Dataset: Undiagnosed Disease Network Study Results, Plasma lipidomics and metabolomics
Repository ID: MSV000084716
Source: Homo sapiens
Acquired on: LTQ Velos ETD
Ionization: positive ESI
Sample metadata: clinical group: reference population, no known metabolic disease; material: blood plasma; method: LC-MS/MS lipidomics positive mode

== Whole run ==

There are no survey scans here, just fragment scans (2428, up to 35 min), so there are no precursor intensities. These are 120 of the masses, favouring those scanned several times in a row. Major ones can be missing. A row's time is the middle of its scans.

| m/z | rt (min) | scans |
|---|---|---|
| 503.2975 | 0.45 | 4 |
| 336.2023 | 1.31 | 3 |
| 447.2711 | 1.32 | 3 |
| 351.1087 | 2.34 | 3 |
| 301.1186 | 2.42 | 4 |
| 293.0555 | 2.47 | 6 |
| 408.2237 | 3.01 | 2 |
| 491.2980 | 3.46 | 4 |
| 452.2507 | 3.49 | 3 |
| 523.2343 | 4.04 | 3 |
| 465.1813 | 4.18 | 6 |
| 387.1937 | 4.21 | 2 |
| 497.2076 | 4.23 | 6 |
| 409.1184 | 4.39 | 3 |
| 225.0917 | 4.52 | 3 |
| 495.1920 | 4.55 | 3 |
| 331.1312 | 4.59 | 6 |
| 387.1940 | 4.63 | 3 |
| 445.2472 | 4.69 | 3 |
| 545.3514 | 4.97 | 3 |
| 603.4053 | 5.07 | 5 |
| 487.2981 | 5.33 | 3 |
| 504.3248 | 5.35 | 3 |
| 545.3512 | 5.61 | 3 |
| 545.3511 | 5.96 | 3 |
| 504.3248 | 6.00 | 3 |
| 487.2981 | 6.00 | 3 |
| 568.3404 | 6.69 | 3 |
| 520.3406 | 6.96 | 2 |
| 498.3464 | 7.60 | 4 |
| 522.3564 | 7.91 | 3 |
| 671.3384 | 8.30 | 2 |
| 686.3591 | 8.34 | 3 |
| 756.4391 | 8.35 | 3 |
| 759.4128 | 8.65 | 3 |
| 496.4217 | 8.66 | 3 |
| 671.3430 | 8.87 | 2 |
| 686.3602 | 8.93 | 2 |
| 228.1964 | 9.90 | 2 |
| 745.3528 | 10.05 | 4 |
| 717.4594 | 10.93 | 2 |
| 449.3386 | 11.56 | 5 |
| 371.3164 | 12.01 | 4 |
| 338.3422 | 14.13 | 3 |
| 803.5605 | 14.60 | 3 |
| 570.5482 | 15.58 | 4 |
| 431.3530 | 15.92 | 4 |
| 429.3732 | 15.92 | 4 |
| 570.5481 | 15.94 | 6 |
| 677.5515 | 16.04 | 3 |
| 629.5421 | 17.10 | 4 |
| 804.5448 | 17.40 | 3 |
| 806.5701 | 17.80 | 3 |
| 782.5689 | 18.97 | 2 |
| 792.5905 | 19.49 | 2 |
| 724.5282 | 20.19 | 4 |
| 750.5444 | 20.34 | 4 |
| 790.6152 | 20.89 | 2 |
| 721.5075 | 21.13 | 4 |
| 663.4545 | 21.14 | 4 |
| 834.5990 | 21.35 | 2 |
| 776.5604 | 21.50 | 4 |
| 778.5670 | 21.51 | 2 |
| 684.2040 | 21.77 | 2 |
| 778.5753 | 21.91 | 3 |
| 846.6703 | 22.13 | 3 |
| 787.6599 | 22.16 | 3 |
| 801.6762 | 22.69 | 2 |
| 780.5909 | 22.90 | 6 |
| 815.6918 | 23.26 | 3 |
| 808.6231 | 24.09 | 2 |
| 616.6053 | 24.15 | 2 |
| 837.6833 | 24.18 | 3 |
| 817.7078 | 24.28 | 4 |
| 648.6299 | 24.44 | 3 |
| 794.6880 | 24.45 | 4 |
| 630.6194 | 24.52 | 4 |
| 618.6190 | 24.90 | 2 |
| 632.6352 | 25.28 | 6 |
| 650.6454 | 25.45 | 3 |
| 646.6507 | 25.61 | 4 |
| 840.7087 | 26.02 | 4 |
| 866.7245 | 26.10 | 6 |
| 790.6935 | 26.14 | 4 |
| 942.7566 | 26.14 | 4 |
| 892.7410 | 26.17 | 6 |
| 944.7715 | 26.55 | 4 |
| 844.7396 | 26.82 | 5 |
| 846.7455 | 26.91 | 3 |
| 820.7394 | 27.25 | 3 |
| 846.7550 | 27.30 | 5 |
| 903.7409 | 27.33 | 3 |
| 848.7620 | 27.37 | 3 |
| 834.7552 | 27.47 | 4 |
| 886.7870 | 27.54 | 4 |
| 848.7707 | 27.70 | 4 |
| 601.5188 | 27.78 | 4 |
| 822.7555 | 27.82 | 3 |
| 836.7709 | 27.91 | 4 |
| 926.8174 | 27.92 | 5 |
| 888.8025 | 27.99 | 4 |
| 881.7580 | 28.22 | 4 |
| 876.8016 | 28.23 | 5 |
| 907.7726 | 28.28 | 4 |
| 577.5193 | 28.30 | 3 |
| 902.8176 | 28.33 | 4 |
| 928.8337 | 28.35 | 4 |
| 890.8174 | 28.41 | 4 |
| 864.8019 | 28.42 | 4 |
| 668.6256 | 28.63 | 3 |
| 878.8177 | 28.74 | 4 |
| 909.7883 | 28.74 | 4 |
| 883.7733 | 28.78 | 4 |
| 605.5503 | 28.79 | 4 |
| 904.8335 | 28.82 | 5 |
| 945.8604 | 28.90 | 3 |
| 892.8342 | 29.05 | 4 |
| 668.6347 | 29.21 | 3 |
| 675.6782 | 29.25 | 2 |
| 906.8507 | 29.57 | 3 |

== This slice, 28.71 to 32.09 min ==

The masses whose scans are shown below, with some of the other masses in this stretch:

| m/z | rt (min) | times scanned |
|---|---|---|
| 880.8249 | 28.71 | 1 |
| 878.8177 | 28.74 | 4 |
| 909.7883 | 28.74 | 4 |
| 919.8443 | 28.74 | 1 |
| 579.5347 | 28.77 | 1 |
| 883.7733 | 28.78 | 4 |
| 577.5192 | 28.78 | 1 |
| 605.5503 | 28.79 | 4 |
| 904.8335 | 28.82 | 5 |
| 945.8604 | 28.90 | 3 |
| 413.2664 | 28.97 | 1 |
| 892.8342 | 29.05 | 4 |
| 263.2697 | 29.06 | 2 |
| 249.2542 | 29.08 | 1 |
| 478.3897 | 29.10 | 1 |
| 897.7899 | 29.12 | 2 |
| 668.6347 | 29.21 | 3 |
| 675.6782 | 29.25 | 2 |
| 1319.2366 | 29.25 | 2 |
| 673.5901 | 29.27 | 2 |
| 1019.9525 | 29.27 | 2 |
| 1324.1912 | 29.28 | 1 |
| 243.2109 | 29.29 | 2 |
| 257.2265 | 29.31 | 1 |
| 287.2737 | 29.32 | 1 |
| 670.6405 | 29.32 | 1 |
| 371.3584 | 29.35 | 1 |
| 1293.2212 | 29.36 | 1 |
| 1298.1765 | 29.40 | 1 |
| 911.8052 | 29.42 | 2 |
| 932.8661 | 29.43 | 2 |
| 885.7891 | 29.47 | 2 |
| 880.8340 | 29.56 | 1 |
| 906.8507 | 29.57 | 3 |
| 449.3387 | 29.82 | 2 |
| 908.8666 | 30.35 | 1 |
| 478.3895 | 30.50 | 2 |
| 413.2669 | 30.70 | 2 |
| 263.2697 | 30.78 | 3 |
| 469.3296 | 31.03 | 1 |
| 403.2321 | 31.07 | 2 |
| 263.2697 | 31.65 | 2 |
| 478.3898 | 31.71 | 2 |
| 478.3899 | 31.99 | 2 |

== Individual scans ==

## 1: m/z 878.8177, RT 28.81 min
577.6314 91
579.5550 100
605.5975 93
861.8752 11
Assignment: Ion formula probably C55H108NO6+.

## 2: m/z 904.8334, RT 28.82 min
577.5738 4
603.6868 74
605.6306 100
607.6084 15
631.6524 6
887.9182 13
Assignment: Ion formula probably C57H110NO6+. This scan alone may not settle the call.

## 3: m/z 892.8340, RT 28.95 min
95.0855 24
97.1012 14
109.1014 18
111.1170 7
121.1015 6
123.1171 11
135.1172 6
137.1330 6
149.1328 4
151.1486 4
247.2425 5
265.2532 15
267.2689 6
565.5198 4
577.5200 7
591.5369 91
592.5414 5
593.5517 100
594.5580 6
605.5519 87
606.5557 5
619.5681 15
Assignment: triacylglycerol; TG 53:1; C56H106O6; [M+NH4]+.
Assigned peaks:
95.0855 = C7H11+
97.1012 = C7H13+
109.1014 = C8H13+
111.1170 = C8H15+
121.1015 = C9H13+
123.1171 = C9H15+
135.1172 = C10H15+
137.1330 = C10H17+
247.2425 = C18H31+
265.2532 = C18H33O+
267.2689 = C18H35O+
577.5200 = C37H69O4+
591.5369 = C38H71O4+
593.5517 = C38H73O4+
605.5519 = C39H73O4+
619.5681 = C40H75O4+

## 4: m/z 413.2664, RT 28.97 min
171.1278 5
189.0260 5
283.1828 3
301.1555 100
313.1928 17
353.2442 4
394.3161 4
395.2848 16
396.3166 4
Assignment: Ion formula probably C24H38NaO4+. Another ion of the same compound would help confirm this.

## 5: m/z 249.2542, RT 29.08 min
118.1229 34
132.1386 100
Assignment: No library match. Formula: undetermined. Small ions: 132.1386 C7H18NO+, 118.1229 C6H16NO+.

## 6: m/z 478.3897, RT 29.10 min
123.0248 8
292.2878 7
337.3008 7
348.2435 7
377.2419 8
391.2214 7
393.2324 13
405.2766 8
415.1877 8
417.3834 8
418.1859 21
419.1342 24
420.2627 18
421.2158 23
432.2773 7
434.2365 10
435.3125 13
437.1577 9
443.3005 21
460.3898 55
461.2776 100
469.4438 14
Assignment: Ion formula probably C29H52NO4+. This scan alone may not settle the call.

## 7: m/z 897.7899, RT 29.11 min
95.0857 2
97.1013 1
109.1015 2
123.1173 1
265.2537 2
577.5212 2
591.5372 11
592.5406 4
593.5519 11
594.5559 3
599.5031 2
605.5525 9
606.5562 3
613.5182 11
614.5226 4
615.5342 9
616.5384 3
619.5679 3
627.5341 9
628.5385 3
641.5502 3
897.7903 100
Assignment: Appears at about the same time as scan 3, and together they fit one molecule, C56H106O6, as [M+NH4]+ there and [M+Na]+ here. The ion is then C56H106NaO6+.
Assigned peaks:
95.0857 = C7H11+
97.1013 = C7H13+
109.1015 = C8H13+
123.1173 = C9H15+
265.2537 = C18H33O+
577.5212 = C37H69O4+
591.5372 = C38H71O4+
593.5519 = C38H73O4+
599.5031 = C37H68NaO4+
605.5525 = C39H73O4+
613.5182 = C38H70NaO4+
619.5679 = C40H75O4+
627.5341 = C39H72NaO4+
641.5502 = C40H74NaO4+
897.7903 = C56H106NaO6+ precursor

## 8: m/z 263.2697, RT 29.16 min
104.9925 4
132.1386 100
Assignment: Ion formula probably C14H35N2O2+. Estimated probability 0.74.
Assigned peaks:
132.1386 = C7H18NO+

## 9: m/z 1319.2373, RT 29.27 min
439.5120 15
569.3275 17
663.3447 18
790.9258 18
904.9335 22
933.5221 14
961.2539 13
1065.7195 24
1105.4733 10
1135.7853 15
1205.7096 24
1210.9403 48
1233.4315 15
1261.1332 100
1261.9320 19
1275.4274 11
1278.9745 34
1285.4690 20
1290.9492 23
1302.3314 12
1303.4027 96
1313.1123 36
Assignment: Ion formula probably C90H160NO4+. Another ion of the same compound would help confirm this. Much of the strong signal is not assigned to this ion.

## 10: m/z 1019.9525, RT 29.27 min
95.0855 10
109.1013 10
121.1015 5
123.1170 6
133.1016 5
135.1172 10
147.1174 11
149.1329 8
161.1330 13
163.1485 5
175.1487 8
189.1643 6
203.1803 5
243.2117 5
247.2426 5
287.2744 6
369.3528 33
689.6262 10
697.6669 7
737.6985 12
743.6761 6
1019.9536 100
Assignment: Likely formula C72H122O2 ([M+H]+, ion C72H123O2+). This scan alone may not settle the call. Estimated probability 0.71.
Assigned peaks:
95.0855 = C7H11+
109.1013 = C8H13+
121.1015 = C9H13+
123.1170 = C9H15+
133.1016 = C10H13+
135.1172 = C10H15+
147.1174 = C11H15+
149.1329 = C11H17+
161.1330 = C12H17+
163.1485 = C12H19+
175.1487 = C13H19+
189.1643 = C14H21+
203.1803 = C15H23+
243.2117 = C18H27+
247.2426 = C18H31+
287.2744 = C21H35+
369.3528 = C27H45+
689.6262 = C48H81O2+
697.6669 = C51H85+
737.6985 = C54H89+
1019.9536 = C72H123O2+ precursor
Candidates for C72H122O2 [M+H]+, with the chance of each:
CC(C)CCCC(C)C1CCC2C3CC=C4CC(CCCCCCCCC=CCCCCCCCC(=O)OC5CCC6(C)C(=CCC7C6CCC6(C)C(C(C)CCCC(C)C)CCC76)C5)CCC4(C)C3CCC12C (0.25)
other (0.75)

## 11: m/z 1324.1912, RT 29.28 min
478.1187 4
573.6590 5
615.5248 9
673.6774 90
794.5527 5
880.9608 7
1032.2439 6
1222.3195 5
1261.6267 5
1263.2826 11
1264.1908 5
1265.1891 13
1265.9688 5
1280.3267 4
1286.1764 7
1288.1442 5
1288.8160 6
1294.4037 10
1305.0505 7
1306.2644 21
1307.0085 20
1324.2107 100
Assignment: Ion formula probably C90H156NaO4+. Another ion of the same compound would help confirm this.

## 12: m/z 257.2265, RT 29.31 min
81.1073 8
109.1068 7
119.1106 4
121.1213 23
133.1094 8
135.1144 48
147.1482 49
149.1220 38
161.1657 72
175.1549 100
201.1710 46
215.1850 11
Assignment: Ion formula C19H29+; adduct and structure open. This scan alone may not settle the call. Much of the strong signal is not assigned to this ion.

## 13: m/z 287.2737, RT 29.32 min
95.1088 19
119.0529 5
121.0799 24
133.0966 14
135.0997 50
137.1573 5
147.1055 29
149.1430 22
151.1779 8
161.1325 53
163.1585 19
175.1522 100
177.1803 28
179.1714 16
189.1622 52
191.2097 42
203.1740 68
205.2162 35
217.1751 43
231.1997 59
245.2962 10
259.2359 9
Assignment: Ion formula C21H35+; adduct and structure open. This scan alone may not settle the call. Much of the strong signal is not assigned to this ion.

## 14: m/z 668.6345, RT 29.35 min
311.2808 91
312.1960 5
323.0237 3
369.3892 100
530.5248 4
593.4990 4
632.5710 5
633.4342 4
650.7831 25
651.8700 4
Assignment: Ion formula C45H82NO2+; adduct and structure open. This scan alone may not settle the call.

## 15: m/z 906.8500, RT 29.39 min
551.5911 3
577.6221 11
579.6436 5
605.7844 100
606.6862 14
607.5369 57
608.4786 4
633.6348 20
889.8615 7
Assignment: Ion formula C57H112NO6+; adduct and structure open. This scan alone may not settle the call.

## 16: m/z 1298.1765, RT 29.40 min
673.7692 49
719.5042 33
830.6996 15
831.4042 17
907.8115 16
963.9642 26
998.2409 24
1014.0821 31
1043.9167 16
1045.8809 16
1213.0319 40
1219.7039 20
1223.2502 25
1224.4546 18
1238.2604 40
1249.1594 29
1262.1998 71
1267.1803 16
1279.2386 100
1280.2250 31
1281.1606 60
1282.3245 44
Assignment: Ion formula C90H153O4+; adduct and structure open. Another ion of the same compound would help confirm this.

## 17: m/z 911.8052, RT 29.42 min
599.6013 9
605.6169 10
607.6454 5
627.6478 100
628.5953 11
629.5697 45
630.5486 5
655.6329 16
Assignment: Ion formula probably C59H107O6+.
Assigned peaks:
627.6478 = C44H83O+

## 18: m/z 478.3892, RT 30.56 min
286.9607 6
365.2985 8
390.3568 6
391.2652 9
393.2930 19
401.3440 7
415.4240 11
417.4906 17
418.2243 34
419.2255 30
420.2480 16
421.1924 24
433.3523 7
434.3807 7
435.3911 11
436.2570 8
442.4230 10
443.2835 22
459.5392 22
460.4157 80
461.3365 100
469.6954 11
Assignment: Ion formula probably C29H52NO4+. This scan alone may not settle the call.

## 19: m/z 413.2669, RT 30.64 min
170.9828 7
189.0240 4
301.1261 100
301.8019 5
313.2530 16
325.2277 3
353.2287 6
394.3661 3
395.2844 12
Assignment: Ion formula probably C24H38NaO4+. This scan alone may not settle the call.

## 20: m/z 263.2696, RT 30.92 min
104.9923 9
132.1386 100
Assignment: Ion formula probably C14H35N2O2+. Estimated probability 0.74.
Assigned peaks:
132.1386 = C7H18NO+

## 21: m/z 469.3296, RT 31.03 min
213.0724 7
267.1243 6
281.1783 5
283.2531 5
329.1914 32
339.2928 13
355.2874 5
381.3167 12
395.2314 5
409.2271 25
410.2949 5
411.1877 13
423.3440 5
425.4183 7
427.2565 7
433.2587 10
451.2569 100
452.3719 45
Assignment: Ion formula probably C28H46NaO4+. Another ion of the same compound would help confirm this.

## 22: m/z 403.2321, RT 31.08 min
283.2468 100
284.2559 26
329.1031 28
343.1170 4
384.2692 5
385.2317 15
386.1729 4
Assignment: Ion formula probably C20H35O8+. This scan alone may not settle the call.

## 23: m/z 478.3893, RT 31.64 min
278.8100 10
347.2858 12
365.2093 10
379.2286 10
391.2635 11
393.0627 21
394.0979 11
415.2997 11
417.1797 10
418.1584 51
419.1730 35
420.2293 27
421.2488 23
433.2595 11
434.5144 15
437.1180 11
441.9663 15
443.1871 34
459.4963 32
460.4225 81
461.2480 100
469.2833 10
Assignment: Ion formula probably C29H52NO4+. This scan alone may not settle the call.

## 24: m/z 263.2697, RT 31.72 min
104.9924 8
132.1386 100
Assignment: Ion formula probably C14H35N2O2+. Estimated probability 0.74.
Assigned peaks:
132.1386 = C7H18NO+

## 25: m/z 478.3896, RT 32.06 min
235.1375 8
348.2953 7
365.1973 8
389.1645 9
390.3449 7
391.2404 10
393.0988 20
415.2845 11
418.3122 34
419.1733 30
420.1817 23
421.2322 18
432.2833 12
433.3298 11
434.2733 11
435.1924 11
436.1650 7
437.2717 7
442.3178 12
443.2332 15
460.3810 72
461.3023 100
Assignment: Ion formula probably C29H52NO4+.

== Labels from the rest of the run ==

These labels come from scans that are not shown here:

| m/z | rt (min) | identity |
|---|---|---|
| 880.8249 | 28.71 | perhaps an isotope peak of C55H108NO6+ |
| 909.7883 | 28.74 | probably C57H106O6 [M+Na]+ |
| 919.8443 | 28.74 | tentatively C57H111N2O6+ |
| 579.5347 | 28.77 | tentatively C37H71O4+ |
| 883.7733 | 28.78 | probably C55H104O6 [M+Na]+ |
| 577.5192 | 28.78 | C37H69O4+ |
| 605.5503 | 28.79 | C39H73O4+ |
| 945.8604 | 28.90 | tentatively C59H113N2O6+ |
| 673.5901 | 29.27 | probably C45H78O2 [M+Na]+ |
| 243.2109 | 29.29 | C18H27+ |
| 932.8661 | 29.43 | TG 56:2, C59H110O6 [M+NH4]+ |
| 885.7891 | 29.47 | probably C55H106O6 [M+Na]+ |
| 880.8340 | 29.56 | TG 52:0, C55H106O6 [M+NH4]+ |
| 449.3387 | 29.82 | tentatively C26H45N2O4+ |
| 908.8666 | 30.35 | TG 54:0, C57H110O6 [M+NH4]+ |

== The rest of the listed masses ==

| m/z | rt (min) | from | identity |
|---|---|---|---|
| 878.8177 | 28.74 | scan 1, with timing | probably [M+NH4]+ of the molecule that gives 883.7733 (C55H104O6) |
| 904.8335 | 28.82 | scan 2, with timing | probably [M+NH4]+ of the molecule that gives 909.7883 (C57H106O6) |
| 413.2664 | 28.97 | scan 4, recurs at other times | tentatively C24H38NaO4+ (perhaps background, or a peak's tail) |
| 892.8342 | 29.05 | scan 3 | TG 53:1, C56H106O6 [M+NH4]+ |
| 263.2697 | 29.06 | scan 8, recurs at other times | tentatively C14H35N2O2+ (perhaps background, or a peak's tail) |
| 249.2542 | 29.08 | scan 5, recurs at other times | no label (perhaps background, or a peak's tail) |
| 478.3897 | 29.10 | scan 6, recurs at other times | tentatively C29H52NO4+ (perhaps background, or a peak's tail) |
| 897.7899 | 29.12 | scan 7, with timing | probably [M+Na]+ of the molecule that gives 892.8342 (TG 53:1) |
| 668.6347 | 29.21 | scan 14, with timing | probably [M+NH4]+ of the molecule that gives 673.5901 (C45H78O2) |
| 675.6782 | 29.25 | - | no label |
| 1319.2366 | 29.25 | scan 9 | tentatively C90H160NO4+ (the spectrum may be mixed) |
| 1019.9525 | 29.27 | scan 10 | probably C72H122O2 [M+H]+ |
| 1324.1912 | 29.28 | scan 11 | tentatively C90H156NaO4+ |
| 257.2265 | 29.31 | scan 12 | probably C19H29+ (the spectrum may be mixed) |
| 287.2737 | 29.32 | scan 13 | probably C21H35+ (the spectrum may be mixed) |
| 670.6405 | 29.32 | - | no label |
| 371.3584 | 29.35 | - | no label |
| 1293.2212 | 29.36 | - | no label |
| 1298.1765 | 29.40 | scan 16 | probably C90H153O4+ |
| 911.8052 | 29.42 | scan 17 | tentatively C59H107O6+ |
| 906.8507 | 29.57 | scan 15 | probably C57H112NO6+ |
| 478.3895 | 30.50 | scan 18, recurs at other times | tentatively C29H52NO4+ (perhaps background, or a peak's tail) |
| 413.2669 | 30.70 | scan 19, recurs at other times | tentatively C24H38NaO4+ (perhaps background, or a peak's tail) |
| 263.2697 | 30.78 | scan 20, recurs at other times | tentatively C14H35N2O2+ (perhaps background, or a peak's tail) |
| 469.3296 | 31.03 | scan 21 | tentatively C28H46NaO4+ |
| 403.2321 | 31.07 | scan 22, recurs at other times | tentatively C20H35O8+ (perhaps background, or a peak's tail) |
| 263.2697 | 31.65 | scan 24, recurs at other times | tentatively C14H35N2O2+ (perhaps background, or a peak's tail) |
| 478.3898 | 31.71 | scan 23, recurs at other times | tentatively C29H52NO4+ (perhaps background, or a peak's tail) |
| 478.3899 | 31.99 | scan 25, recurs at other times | tentatively C29H52NO4+ (perhaps background, or a peak's tail) |

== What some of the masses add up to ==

- At 28.74 min, 2 masses probably come from one molecule, C57H106O6: 909.7883 [M+Na]+ and 904.8335 [M+NH4]+.
- At 28.78 min, 2 masses probably come from one molecule, C55H104O6: 883.7733 [M+Na]+ and 878.8177 [M+NH4]+.
- At 29.05 min, 2 masses probably come from one molecule, TG 53:1 (C56H106O6): 892.8342 [M+NH4]+ and 897.7899 [M+Na]+.
- At 29.27 min, 2 masses probably come from one molecule, C45H78O2: 673.5901 [M+Na]+ and 668.6347 [M+NH4]+.